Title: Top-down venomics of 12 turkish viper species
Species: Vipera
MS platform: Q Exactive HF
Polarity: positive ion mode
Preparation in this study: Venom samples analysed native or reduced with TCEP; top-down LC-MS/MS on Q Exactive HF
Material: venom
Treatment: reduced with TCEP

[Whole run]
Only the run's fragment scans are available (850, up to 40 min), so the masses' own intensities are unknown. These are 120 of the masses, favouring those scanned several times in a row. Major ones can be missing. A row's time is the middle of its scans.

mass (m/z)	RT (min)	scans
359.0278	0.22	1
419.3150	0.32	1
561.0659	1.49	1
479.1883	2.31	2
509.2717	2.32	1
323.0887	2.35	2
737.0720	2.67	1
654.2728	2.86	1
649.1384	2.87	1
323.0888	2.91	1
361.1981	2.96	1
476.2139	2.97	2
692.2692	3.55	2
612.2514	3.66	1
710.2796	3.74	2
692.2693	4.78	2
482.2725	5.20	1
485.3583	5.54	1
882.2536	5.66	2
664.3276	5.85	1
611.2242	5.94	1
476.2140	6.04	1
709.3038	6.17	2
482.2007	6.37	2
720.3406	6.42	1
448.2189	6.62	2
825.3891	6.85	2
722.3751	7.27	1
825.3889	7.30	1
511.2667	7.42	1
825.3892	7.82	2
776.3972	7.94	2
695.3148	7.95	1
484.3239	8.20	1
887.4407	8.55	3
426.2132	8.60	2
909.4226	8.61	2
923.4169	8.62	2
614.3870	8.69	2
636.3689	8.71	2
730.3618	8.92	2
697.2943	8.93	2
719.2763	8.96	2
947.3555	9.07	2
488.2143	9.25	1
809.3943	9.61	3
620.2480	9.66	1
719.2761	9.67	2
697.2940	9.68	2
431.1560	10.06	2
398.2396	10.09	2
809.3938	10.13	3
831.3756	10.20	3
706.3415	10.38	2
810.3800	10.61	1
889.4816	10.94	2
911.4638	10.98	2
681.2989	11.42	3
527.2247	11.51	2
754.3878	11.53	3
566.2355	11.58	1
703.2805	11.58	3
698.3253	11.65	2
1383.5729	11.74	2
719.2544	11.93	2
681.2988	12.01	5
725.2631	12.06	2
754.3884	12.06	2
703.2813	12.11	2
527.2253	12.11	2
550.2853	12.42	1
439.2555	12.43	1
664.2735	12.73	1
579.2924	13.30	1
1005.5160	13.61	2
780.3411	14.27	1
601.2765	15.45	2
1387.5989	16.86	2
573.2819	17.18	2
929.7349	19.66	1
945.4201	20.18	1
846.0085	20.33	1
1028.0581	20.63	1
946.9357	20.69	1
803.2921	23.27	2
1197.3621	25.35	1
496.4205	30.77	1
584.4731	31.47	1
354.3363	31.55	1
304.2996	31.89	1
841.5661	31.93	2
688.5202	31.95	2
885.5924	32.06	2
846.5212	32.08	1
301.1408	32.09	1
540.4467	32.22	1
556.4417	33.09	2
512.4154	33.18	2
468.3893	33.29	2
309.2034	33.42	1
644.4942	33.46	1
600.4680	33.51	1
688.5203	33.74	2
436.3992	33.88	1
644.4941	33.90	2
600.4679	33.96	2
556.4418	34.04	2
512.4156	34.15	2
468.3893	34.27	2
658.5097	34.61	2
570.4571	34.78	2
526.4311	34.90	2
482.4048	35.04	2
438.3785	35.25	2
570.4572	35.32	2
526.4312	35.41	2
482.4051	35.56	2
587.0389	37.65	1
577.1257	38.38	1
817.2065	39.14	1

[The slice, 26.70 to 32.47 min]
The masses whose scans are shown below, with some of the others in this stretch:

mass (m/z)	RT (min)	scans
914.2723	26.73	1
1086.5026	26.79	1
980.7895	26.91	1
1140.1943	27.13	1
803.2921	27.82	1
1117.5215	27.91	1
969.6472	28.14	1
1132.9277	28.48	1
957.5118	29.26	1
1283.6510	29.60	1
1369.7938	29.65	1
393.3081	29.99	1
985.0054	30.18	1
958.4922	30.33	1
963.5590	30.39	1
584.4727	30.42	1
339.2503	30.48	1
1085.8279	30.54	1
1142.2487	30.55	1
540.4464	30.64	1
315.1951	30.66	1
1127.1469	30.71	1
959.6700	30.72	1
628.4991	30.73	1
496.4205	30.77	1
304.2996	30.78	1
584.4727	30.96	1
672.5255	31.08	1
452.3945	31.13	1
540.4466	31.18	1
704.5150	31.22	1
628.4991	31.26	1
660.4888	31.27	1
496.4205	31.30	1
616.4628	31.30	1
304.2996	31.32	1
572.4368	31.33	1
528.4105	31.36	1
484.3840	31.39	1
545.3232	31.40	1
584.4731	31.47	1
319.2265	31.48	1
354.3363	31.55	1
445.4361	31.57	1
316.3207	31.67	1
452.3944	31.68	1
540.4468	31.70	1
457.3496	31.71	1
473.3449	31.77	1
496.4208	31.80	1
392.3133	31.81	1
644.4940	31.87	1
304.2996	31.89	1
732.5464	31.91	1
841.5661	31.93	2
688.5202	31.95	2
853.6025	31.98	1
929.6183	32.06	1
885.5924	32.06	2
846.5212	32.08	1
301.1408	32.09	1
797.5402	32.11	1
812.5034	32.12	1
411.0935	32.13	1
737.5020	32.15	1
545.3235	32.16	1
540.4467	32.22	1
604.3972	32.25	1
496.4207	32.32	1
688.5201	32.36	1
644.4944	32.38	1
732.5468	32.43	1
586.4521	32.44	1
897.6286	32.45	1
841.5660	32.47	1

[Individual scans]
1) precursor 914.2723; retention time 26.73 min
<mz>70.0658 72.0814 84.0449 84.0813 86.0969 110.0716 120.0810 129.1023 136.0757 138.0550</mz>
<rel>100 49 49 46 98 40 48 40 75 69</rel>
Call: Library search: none. Formula: undetermined. By mass alone: 129.1023 C6H13N2O+, 120.0810 C8H10N+, 110.0716 C5H8N3+, 86.0969 C5H12N+, 84.0813 C5H10N+, 84.0449 C4H6NO+, 72.0814 C4H10N+, 70.0658 C4H8N+. Commonly read as 120.0810 (phenylalanine immonium), 110.0716 (histidine immonium), 86.0969 (leucine or isoleucine immonium), though other structures fit.

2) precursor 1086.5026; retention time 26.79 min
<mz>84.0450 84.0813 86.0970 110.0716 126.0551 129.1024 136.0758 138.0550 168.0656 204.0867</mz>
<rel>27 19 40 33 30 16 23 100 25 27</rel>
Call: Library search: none. Formula: undetermined. By mass alone: 136.0758 C8H10NO+, 129.1024 C6H13N2O+, 126.0551 C6H8NO2+, 110.0716 C5H8N3+, 86.0970 C5H12N+, 84.0813 C5H10N+, 84.0450 C4H6NO+. Commonly read as 136.0758 (tyrosine immonium), 110.0716 (histidine immonium), 86.0970 (leucine or isoleucine immonium), though other structures fit.

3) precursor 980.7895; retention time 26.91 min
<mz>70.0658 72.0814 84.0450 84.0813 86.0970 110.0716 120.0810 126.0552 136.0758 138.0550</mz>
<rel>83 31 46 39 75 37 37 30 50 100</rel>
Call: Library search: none. Formula: undetermined. By mass alone: 136.0758 C8H10NO+, 126.0552 C6H8NO2+, 120.0810 C8H10N+, 110.0716 C5H8N3+, 86.0970 C5H12N+, 84.0813 C5H10N+, 84.0450 C4H6NO+, 72.0814 C4H10N+, 70.0658 C4H8N+. Commonly read as 136.0758 (tyrosine immonium), 120.0810 (phenylalanine immonium), 110.0716 (histidine immonium), though other structures fit.

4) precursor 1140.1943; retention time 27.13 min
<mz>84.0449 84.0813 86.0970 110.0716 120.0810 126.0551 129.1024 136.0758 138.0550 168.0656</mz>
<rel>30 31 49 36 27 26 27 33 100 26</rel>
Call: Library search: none. Formula: undetermined. By mass alone: 129.1024 C6H13N2O+, 126.0551 C6H8NO2+, 120.0810 C8H10N+, 110.0716 C5H8N3+, 86.0970 C5H12N+, 84.0813 C5H10N+, 84.0449 C4H6NO+. Commonly read as 120.0810 (phenylalanine immonium), 110.0716 (histidine immonium), 86.0970 (leucine or isoleucine immonium), though other structures fit.

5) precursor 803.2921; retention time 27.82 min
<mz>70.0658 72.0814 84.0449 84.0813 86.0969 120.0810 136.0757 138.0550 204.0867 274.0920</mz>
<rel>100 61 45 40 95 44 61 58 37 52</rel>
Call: [M+H-H2O]+ of C31H52N2O23; a weak lead is CC(=O)NC1C(O)CC(OC2C(O)C(OC3C(O)C(CO)OC(O)C3NC(C)=O)OC(CO)C2OC2OC(C)C(O)C(O)C2O)(C(=O)O)OC1C(O)C(O)CO or something close to it.
Fragment ions: 274.0920 C11H16NO7+; 204.0867 C8H14NO5+; 138.0550 C7H8NO2+; 136.0757 C8H10NO+; 120.0810 C8H10N+; 86.0969 C5H12N+; 84.0813 C5H10N+; 84.0449 C4H6NO+; 72.0814 C4H10N+; 70.0658 C4H8N+

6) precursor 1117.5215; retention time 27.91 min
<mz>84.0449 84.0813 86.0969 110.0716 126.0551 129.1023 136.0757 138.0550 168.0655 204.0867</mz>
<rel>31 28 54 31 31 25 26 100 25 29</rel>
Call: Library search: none. Formula: undetermined. By mass alone: 129.1023 C6H13N2O+, 126.0551 C6H8NO2+, 110.0716 C5H8N3+, 86.0969 C5H12N+, 84.0813 C5H10N+, 84.0449 C4H6NO+. Commonly read as 110.0716 (histidine immonium), 86.0969 (leucine or isoleucine immonium), 84.0813 (lysine or pipecolate immonium), though other structures fit.

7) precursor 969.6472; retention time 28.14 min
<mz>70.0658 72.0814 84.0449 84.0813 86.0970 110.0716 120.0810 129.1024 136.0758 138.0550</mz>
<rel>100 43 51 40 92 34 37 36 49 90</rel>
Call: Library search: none. Formula: undetermined. By mass alone: 129.1024 C6H13N2O+, 120.0810 C8H10N+, 110.0716 C5H8N3+, 86.0970 C5H12N+, 84.0813 C5H10N+, 84.0449 C4H6NO+, 72.0814 C4H10N+, 70.0658 C4H8N+. Commonly read as 120.0810 (phenylalanine immonium), 110.0716 (histidine immonium), 86.0970 (leucine or isoleucine immonium), though other structures fit.

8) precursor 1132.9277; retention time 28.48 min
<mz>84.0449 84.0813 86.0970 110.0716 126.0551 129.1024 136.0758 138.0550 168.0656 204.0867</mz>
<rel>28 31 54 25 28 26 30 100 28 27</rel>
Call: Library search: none. Formula: undetermined. By mass alone: 136.0758 C8H10NO+, 129.1024 C6H13N2O+, 126.0551 C6H8NO2+, 110.0716 C5H8N3+, 86.0970 C5H12N+, 84.0813 C5H10N+, 84.0449 C4H6NO+. Commonly read as 136.0758 (tyrosine immonium), 110.0716 (histidine immonium), 86.0970 (leucine or isoleucine immonium), though other structures fit.

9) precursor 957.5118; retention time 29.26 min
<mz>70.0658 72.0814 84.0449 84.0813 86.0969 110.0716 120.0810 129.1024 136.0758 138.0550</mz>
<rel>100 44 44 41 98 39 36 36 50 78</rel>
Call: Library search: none. Formula: undetermined. By mass alone: 129.1024 C6H13N2O+, 120.0810 C8H10N+, 110.0716 C5H8N3+, 86.0969 C5H12N+, 84.0813 C5H10N+, 84.0449 C4H6NO+, 72.0814 C4H10N+, 70.0658 C4H8N+. Commonly read as 120.0810 (phenylalanine immonium), 110.0716 (histidine immonium), 86.0969 (leucine or isoleucine immonium), though other structures fit.

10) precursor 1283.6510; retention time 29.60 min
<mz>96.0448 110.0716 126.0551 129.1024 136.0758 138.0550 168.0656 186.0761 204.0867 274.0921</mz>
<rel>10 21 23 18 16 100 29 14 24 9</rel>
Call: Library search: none. Formula: undetermined. By mass alone: 136.0758 C8H10NO+, 129.1024 C6H13N2O+, 126.0551 C6H8NO2+, 110.0716 C5H8N3+, 96.0448 C5H6NO+. Commonly read as 136.0758 (tyrosine immonium), 110.0716 (histidine immonium), though other structures fit.

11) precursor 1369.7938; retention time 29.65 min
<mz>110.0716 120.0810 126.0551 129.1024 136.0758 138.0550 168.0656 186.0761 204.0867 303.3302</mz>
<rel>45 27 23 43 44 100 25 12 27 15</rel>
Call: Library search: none. Formula: undetermined. By mass alone: 129.1024 C6H13N2O+, 126.0551 C6H8NO2+, 120.0810 C8H10N+, 110.0716 C5H8N3+. Commonly read as 120.0810 (phenylalanine immonium), 110.0716 (histidine immonium), though other structures fit.

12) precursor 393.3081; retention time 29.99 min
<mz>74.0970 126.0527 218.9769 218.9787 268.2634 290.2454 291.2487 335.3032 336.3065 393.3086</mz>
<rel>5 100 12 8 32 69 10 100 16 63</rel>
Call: [M+Na]+ of C21H42N2O3; probably Myristamidopropyl betaine, CCCCCCCCCCCCCC(=O)NCCC[N+](C)(C)CC(=O)[O-] or a near isomer.
Fragment ions: 393.3086 C21H42N2NaO3+ (precursor); 335.3032 C19H40N2NaO+ (loss of C2H2O2); 290.2454 C17H33NNaO+; 268.2634 C17H34NO+; 126.0527 C4H9NNaO2+; 74.0970 C4H12N+

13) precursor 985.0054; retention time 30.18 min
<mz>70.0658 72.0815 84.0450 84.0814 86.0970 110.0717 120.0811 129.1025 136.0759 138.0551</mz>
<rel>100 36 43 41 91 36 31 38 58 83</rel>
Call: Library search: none. Formula: undetermined. By mass alone: 138.0551 C7H8NO2+, 136.0759 C8H10NO+, 129.1025 C6H13N2O+, 120.0811 C8H10N+, 110.0717 C5H8N3+, 86.0970 C5H12N+, 84.0814 C5H10N+, 84.0450 C4H6NO+, 72.0815 C4H10N+, 70.0658 C4H8N+. Commonly read as 136.0759 (tyrosine immonium), 120.0811 (phenylalanine immonium), 110.0717 (histidine immonium), though other structures fit.

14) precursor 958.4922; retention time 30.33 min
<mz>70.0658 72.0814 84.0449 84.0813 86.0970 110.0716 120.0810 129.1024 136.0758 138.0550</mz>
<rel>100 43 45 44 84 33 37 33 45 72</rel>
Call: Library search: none. Formula: undetermined. By mass alone: 129.1024 C6H13N2O+, 120.0810 C8H10N+, 110.0716 C5H8N3+, 86.0970 C5H12N+, 84.0813 C5H10N+, 84.0449 C4H6NO+, 72.0814 C4H10N+, 70.0658 C4H8N+. Commonly read as 120.0810 (phenylalanine immonium), 110.0716 (histidine immonium), 86.0970 (leucine or isoleucine immonium), though other structures fit.

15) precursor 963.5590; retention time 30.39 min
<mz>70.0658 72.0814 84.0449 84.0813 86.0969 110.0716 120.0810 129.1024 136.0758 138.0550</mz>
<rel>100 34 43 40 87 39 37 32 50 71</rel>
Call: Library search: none. Formula: undetermined. By mass alone: 129.1024 C6H13N2O+, 120.0810 C8H10N+, 110.0716 C5H8N3+, 86.0969 C5H12N+, 84.0813 C5H10N+, 84.0449 C4H6NO+, 72.0814 C4H10N+, 70.0658 C4H8N+. Commonly read as 120.0810 (phenylalanine immonium), 110.0716 (histidine immonium), 86.0969 (leucine or isoleucine immonium), though other structures fit.

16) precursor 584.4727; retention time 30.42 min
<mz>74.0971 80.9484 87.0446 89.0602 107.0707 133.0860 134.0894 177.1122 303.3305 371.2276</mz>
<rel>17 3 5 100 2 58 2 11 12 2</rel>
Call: [M+NH4]+ of C30H62O9; a weak lead is CCCCCCCCCCCCCCOCCOCCOCCOCCOCCOCCOCCOCCO or something close to it.
Fragment ions: 177.1122 C8H17O4+; 133.0860 C6H13O3+; 89.0602 C4H9O2+; 87.0446 C4H7O2+

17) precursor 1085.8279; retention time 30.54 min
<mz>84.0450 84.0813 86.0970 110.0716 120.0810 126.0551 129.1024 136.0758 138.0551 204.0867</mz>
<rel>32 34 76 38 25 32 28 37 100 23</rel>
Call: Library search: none. Formula: undetermined. By mass alone: 138.0551 C7H8NO2+, 136.0758 C8H10NO+, 129.1024 C6H13N2O+, 126.0551 C6H8NO2+, 120.0810 C8H10N+, 110.0716 C5H8N3+, 86.0970 C5H12N+, 84.0813 C5H10N+, 84.0450 C4H6NO+. Commonly read as 136.0758 (tyrosine immonium), 120.0810 (phenylalanine immonium), 110.0716 (histidine immonium), though other structures fit.

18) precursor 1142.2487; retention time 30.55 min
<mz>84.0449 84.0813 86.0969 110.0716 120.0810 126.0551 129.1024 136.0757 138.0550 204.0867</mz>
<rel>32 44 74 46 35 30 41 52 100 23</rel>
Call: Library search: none. Formula: undetermined. By mass alone: 129.1024 C6H13N2O+, 126.0551 C6H8NO2+, 120.0810 C8H10N+, 110.0716 C5H8N3+, 86.0969 C5H12N+, 84.0813 C5H10N+, 84.0449 C4H6NO+. Commonly read as 120.0810 (phenylalanine immonium), 110.0716 (histidine immonium), 86.0969 (leucine or isoleucine immonium), though other structures fit.

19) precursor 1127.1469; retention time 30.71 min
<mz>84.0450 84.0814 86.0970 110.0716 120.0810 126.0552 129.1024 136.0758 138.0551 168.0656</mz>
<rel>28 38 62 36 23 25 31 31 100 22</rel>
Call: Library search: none. Formula: undetermined. By mass alone: 138.0551 C7H8NO2+, 136.0758 C8H10NO+, 129.1024 C6H13N2O+, 126.0552 C6H8NO2+, 120.0810 C8H10N+, 110.0716 C5H8N3+, 86.0970 C5H12N+, 84.0814 C5H10N+, 84.0450 C4H6NO+. Commonly read as 136.0758 (tyrosine immonium), 120.0810 (phenylalanine immonium), 110.0716 (histidine immonium), though other structures fit.

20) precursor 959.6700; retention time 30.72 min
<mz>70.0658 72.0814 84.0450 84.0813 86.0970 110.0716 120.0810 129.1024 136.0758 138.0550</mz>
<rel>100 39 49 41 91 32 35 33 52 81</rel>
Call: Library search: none. Formula: undetermined. By mass alone: 136.0758 C8H10NO+, 129.1024 C6H13N2O+, 120.0810 C8H10N+, 110.0716 C5H8N3+, 86.0970 C5H12N+, 84.0813 C5H10N+, 84.0450 C4H6NO+, 72.0814 C4H10N+, 70.0658 C4H8N+. Commonly read as 136.0758 (tyrosine immonium), 120.0810 (phenylalanine immonium), 110.0716 (histidine immonium), though other structures fit.

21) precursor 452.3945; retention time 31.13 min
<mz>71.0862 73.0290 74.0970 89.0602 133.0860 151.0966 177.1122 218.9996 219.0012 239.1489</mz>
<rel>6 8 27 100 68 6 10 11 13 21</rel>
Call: The ion is C24H54NO6+.
Fragment ions: 239.1489 C10H23O6+; 151.0966 C6H15O4+; 73.0290 C3H5O2+; 71.0862 C5H11+

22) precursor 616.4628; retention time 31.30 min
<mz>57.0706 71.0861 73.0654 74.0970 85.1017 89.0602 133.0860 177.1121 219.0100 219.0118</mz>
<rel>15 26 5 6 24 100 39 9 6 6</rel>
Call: The ion is C30H66NO11+.
Fragment ions: 177.1121 C8H17O4+; 133.0860 C6H13O3+; 89.0602 C4H9O2+; 85.1017 C6H13+; 73.0654 C4H9O+; 71.0861 C5H11+; 57.0706 C4H9+

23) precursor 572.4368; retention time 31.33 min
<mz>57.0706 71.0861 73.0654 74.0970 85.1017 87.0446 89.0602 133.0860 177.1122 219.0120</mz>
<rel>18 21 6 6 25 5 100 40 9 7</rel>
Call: The ion is C28H62NO10+.
Fragment ions: 177.1122 C8H17O4+; 133.0860 C6H13O3+; 89.0602 C4H9O2+; 87.0446 C4H7O2+; 85.1017 C6H13+; 73.0654 C4H9O+; 71.0861 C5H11+; 57.0706 C4H9+

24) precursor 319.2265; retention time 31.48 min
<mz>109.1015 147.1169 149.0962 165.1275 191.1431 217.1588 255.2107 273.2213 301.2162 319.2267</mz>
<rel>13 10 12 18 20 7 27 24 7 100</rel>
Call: Likely formula C20H30O3 ([M+H]+, ion C20H31O3+).
Fragment ions: 319.2267 C20H31O3+ (precursor); 301.2162 C20H29O2+ (loss of H2O); 273.2213 C19H29O+ (loss of CH2O2); 255.2107 C19H27+ (loss of CH2O2 + H2O); 217.1588 C15H21O+; 191.1431 C13H19O+; 165.1275 C11H17O+; 149.0962 C10H13O+; 147.1169 C11H15+; 109.1015 C8H13+

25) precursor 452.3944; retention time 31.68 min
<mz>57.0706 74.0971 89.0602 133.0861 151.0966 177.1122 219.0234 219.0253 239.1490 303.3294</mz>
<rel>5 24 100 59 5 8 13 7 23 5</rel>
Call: The ion is C24H54NO6+.
Fragment ions: 239.1490 C10H23O6+; 151.0966 C6H15O4+; 57.0706 C4H9+

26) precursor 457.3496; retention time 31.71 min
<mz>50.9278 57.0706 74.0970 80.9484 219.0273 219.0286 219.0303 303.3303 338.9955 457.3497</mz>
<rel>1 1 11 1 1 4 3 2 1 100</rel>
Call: The ion is C24H50NaO6+. This ion alone may not settle the call.

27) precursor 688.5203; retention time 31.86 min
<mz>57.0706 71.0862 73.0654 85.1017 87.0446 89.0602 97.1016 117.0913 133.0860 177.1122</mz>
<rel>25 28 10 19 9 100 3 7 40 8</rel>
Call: Likely formula C34H70O12 ([M+NH4]+, ion C34H74NO12+).
Fragment ions: 177.1122 C8H17O4+; 133.0860 C6H13O3+; 117.0913 C6H13O2+; 89.0602 C4H9O2+; 87.0446 C4H7O2+; 85.1017 C6H13+; 73.0654 C4H9O+; 71.0862 C5H11+; 57.0706 C4H9+
Structure candidates for C34H70O12 [M+NH4]+, most likely first: 52% CCCCCCCCCCCCOCCOCCOCCOCCOCCOCCOCCOCCOCCOCCOCCO; 48% something else

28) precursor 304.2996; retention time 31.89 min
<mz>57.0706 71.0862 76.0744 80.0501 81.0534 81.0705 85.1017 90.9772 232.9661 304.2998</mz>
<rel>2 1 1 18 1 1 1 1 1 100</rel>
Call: [M]+ of C21H38N: Cetylpyridinium, CCCCCCCCCCCCCCCC[n+]1ccccc1, or an isomer much like it. Class: Pyridines and derivatives.
Fragment ions: 304.2998 C21H38N+ (precursor); 85.1017 C6H13+; 80.0501 C5H6N+; 71.0862 C5H11+; 57.0706 C4H9+

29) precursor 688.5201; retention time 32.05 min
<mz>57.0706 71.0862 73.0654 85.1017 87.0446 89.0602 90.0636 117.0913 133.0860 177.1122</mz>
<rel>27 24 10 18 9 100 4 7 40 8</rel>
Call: Likely formula C34H70O12 ([M+NH4]+, ion C34H74NO12+).
Fragment ions: 177.1122 C8H17O4+; 133.0860 C6H13O3+; 117.0913 C6H13O2+; 89.0602 C4H9O2+; 87.0446 C4H7O2+; 85.1017 C6H13+; 73.0654 C4H9O+; 71.0862 C5H11+; 57.0706 C4H9+
Structure candidates for C34H70O12 [M+NH4]+, most likely first: 52% CCCCCCCCCCCCOCCOCCOCCOCCOCCOCCOCCOCCOCCOCCOCCO; 48% something else

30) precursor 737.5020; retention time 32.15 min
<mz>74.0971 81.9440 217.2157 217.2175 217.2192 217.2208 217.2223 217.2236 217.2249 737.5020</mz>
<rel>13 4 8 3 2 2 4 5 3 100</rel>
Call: Ion formula probably C36H74NaO13+. This ion alone may not settle the call.

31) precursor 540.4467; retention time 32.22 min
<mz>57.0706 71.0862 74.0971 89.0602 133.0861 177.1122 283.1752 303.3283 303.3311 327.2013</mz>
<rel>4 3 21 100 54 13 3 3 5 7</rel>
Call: The ion is C28H62NO8+.
Fragment ions: 327.2013 C14H31O8+

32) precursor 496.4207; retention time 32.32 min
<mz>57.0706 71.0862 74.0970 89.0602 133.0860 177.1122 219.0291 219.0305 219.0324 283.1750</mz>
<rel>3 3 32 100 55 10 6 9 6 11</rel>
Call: The ion is C26H58NO7+.
Fragment ions: 283.1750 C12H27O7+

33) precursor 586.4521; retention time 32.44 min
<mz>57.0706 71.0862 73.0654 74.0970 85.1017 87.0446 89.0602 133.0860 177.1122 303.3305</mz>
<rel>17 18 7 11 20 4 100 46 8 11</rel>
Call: The ion is C29H64NO10+.
Fragment ions: 177.1122 C8H17O4+; 133.0860 C6H13O3+; 89.0602 C4H9O2+; 87.0446 C4H7O2+; 85.1017 C6H13+; 73.0654 C4H9O+; 71.0862 C5H11+; 57.0706 C4H9+

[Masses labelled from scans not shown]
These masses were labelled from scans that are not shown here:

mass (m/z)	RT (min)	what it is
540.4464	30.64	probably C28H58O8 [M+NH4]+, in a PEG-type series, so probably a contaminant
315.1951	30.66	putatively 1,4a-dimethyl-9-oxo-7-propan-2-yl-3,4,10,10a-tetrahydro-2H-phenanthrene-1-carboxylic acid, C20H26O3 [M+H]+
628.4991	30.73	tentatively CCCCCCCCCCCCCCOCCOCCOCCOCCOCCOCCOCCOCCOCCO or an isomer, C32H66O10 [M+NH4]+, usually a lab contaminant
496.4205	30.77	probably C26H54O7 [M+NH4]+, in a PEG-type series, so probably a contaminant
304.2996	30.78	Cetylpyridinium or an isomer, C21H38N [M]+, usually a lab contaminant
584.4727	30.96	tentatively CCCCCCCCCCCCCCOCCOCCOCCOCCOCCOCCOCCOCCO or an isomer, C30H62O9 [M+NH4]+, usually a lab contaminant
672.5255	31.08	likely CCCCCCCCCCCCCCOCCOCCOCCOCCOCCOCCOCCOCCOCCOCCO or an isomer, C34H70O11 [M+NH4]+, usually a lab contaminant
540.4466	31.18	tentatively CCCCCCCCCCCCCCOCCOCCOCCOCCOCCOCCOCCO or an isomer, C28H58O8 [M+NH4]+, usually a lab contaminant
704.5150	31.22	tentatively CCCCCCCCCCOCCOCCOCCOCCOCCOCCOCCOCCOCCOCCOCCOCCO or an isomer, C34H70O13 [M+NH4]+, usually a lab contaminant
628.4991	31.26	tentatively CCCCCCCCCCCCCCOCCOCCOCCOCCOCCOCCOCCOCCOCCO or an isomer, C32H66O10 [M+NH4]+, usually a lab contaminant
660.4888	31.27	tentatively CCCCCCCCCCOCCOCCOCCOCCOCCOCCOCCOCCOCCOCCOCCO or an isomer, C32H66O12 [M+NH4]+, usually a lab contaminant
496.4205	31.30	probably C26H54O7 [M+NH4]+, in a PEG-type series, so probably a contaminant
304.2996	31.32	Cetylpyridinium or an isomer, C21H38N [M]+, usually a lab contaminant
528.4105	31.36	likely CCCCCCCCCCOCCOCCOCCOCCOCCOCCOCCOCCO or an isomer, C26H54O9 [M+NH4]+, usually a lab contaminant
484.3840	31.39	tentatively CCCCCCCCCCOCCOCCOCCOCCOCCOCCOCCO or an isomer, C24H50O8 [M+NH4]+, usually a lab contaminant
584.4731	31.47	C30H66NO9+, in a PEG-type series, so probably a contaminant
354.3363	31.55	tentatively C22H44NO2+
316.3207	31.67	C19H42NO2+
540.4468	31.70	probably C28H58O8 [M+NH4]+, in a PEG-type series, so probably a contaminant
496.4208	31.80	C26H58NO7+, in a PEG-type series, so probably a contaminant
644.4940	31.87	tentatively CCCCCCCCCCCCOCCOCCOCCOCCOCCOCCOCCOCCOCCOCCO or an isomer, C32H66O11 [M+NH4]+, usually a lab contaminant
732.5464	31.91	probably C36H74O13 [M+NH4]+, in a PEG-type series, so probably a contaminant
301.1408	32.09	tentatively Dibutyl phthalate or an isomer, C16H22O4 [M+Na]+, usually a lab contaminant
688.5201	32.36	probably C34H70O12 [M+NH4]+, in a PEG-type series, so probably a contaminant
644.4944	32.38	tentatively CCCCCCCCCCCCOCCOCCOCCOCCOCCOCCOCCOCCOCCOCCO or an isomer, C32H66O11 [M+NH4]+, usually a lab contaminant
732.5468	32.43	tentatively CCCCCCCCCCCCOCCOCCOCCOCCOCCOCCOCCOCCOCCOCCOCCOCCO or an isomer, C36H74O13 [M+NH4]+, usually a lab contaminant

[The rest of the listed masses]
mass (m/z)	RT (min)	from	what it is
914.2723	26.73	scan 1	no label
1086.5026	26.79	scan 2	no label
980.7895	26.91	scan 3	no label
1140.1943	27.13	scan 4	no label
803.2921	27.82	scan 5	tentatively CC(=O)NC1C(O)CC(OC2C(O)C(OC3C(O)C(CO)OC(O)C3NC(C)=O)OC(CO)C2OC2OC(C)C(O)C(O)C2O)(C(=O)O)OC1C(O)C(O)CO or an isomer, C31H52N2O23 [M+H-H2O]+
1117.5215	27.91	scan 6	no label
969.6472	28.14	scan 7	no label
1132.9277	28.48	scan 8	no label
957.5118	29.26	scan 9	no label
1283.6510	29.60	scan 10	no label
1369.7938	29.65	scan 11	no label
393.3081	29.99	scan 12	likely Myristamidopropyl betaine or an isomer, C21H42N2O3 [M+Na]+, usually a lab contaminant
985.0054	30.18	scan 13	no label
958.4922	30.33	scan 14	no label
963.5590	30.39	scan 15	no label
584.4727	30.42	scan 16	tentatively CCCCCCCCCCCCCCOCCOCCOCCOCCOCCOCCOCCOCCO or an isomer, C30H62O9 [M+NH4]+, usually a lab contaminant
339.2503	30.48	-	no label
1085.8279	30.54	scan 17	no label
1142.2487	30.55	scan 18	no label
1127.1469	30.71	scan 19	no label
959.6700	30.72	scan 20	no label
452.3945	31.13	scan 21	C24H54NO6+, in a PEG-type series, so probably a contaminant
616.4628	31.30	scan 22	C30H66NO11+, in a PEG-type series, so probably a contaminant
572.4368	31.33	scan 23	C28H62NO10+, in a PEG-type series, so probably a contaminant
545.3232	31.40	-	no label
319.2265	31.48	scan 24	probably C20H30O3 [M+H]+
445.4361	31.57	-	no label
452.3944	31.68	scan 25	C24H54NO6+, in a PEG-type series, so probably a contaminant
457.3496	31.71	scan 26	probably C24H50NaO6+
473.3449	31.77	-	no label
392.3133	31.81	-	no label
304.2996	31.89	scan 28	Cetylpyridinium or an isomer, C21H38N [M]+, usually a lab contaminant
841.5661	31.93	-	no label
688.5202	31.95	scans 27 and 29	probably C34H70O12 [M+NH4]+, in a PEG-type series, so probably a contaminant
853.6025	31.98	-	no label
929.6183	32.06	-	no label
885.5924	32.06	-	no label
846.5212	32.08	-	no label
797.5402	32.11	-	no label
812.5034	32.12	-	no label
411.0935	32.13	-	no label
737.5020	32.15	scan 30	tentatively C36H74NaO13+
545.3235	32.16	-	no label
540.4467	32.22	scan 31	C28H62NO8+, in a PEG-type series, so probably a contaminant
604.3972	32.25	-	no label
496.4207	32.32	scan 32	C26H58NO7+, in a PEG-type series, so probably a contaminant
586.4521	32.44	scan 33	C29H64NO10+
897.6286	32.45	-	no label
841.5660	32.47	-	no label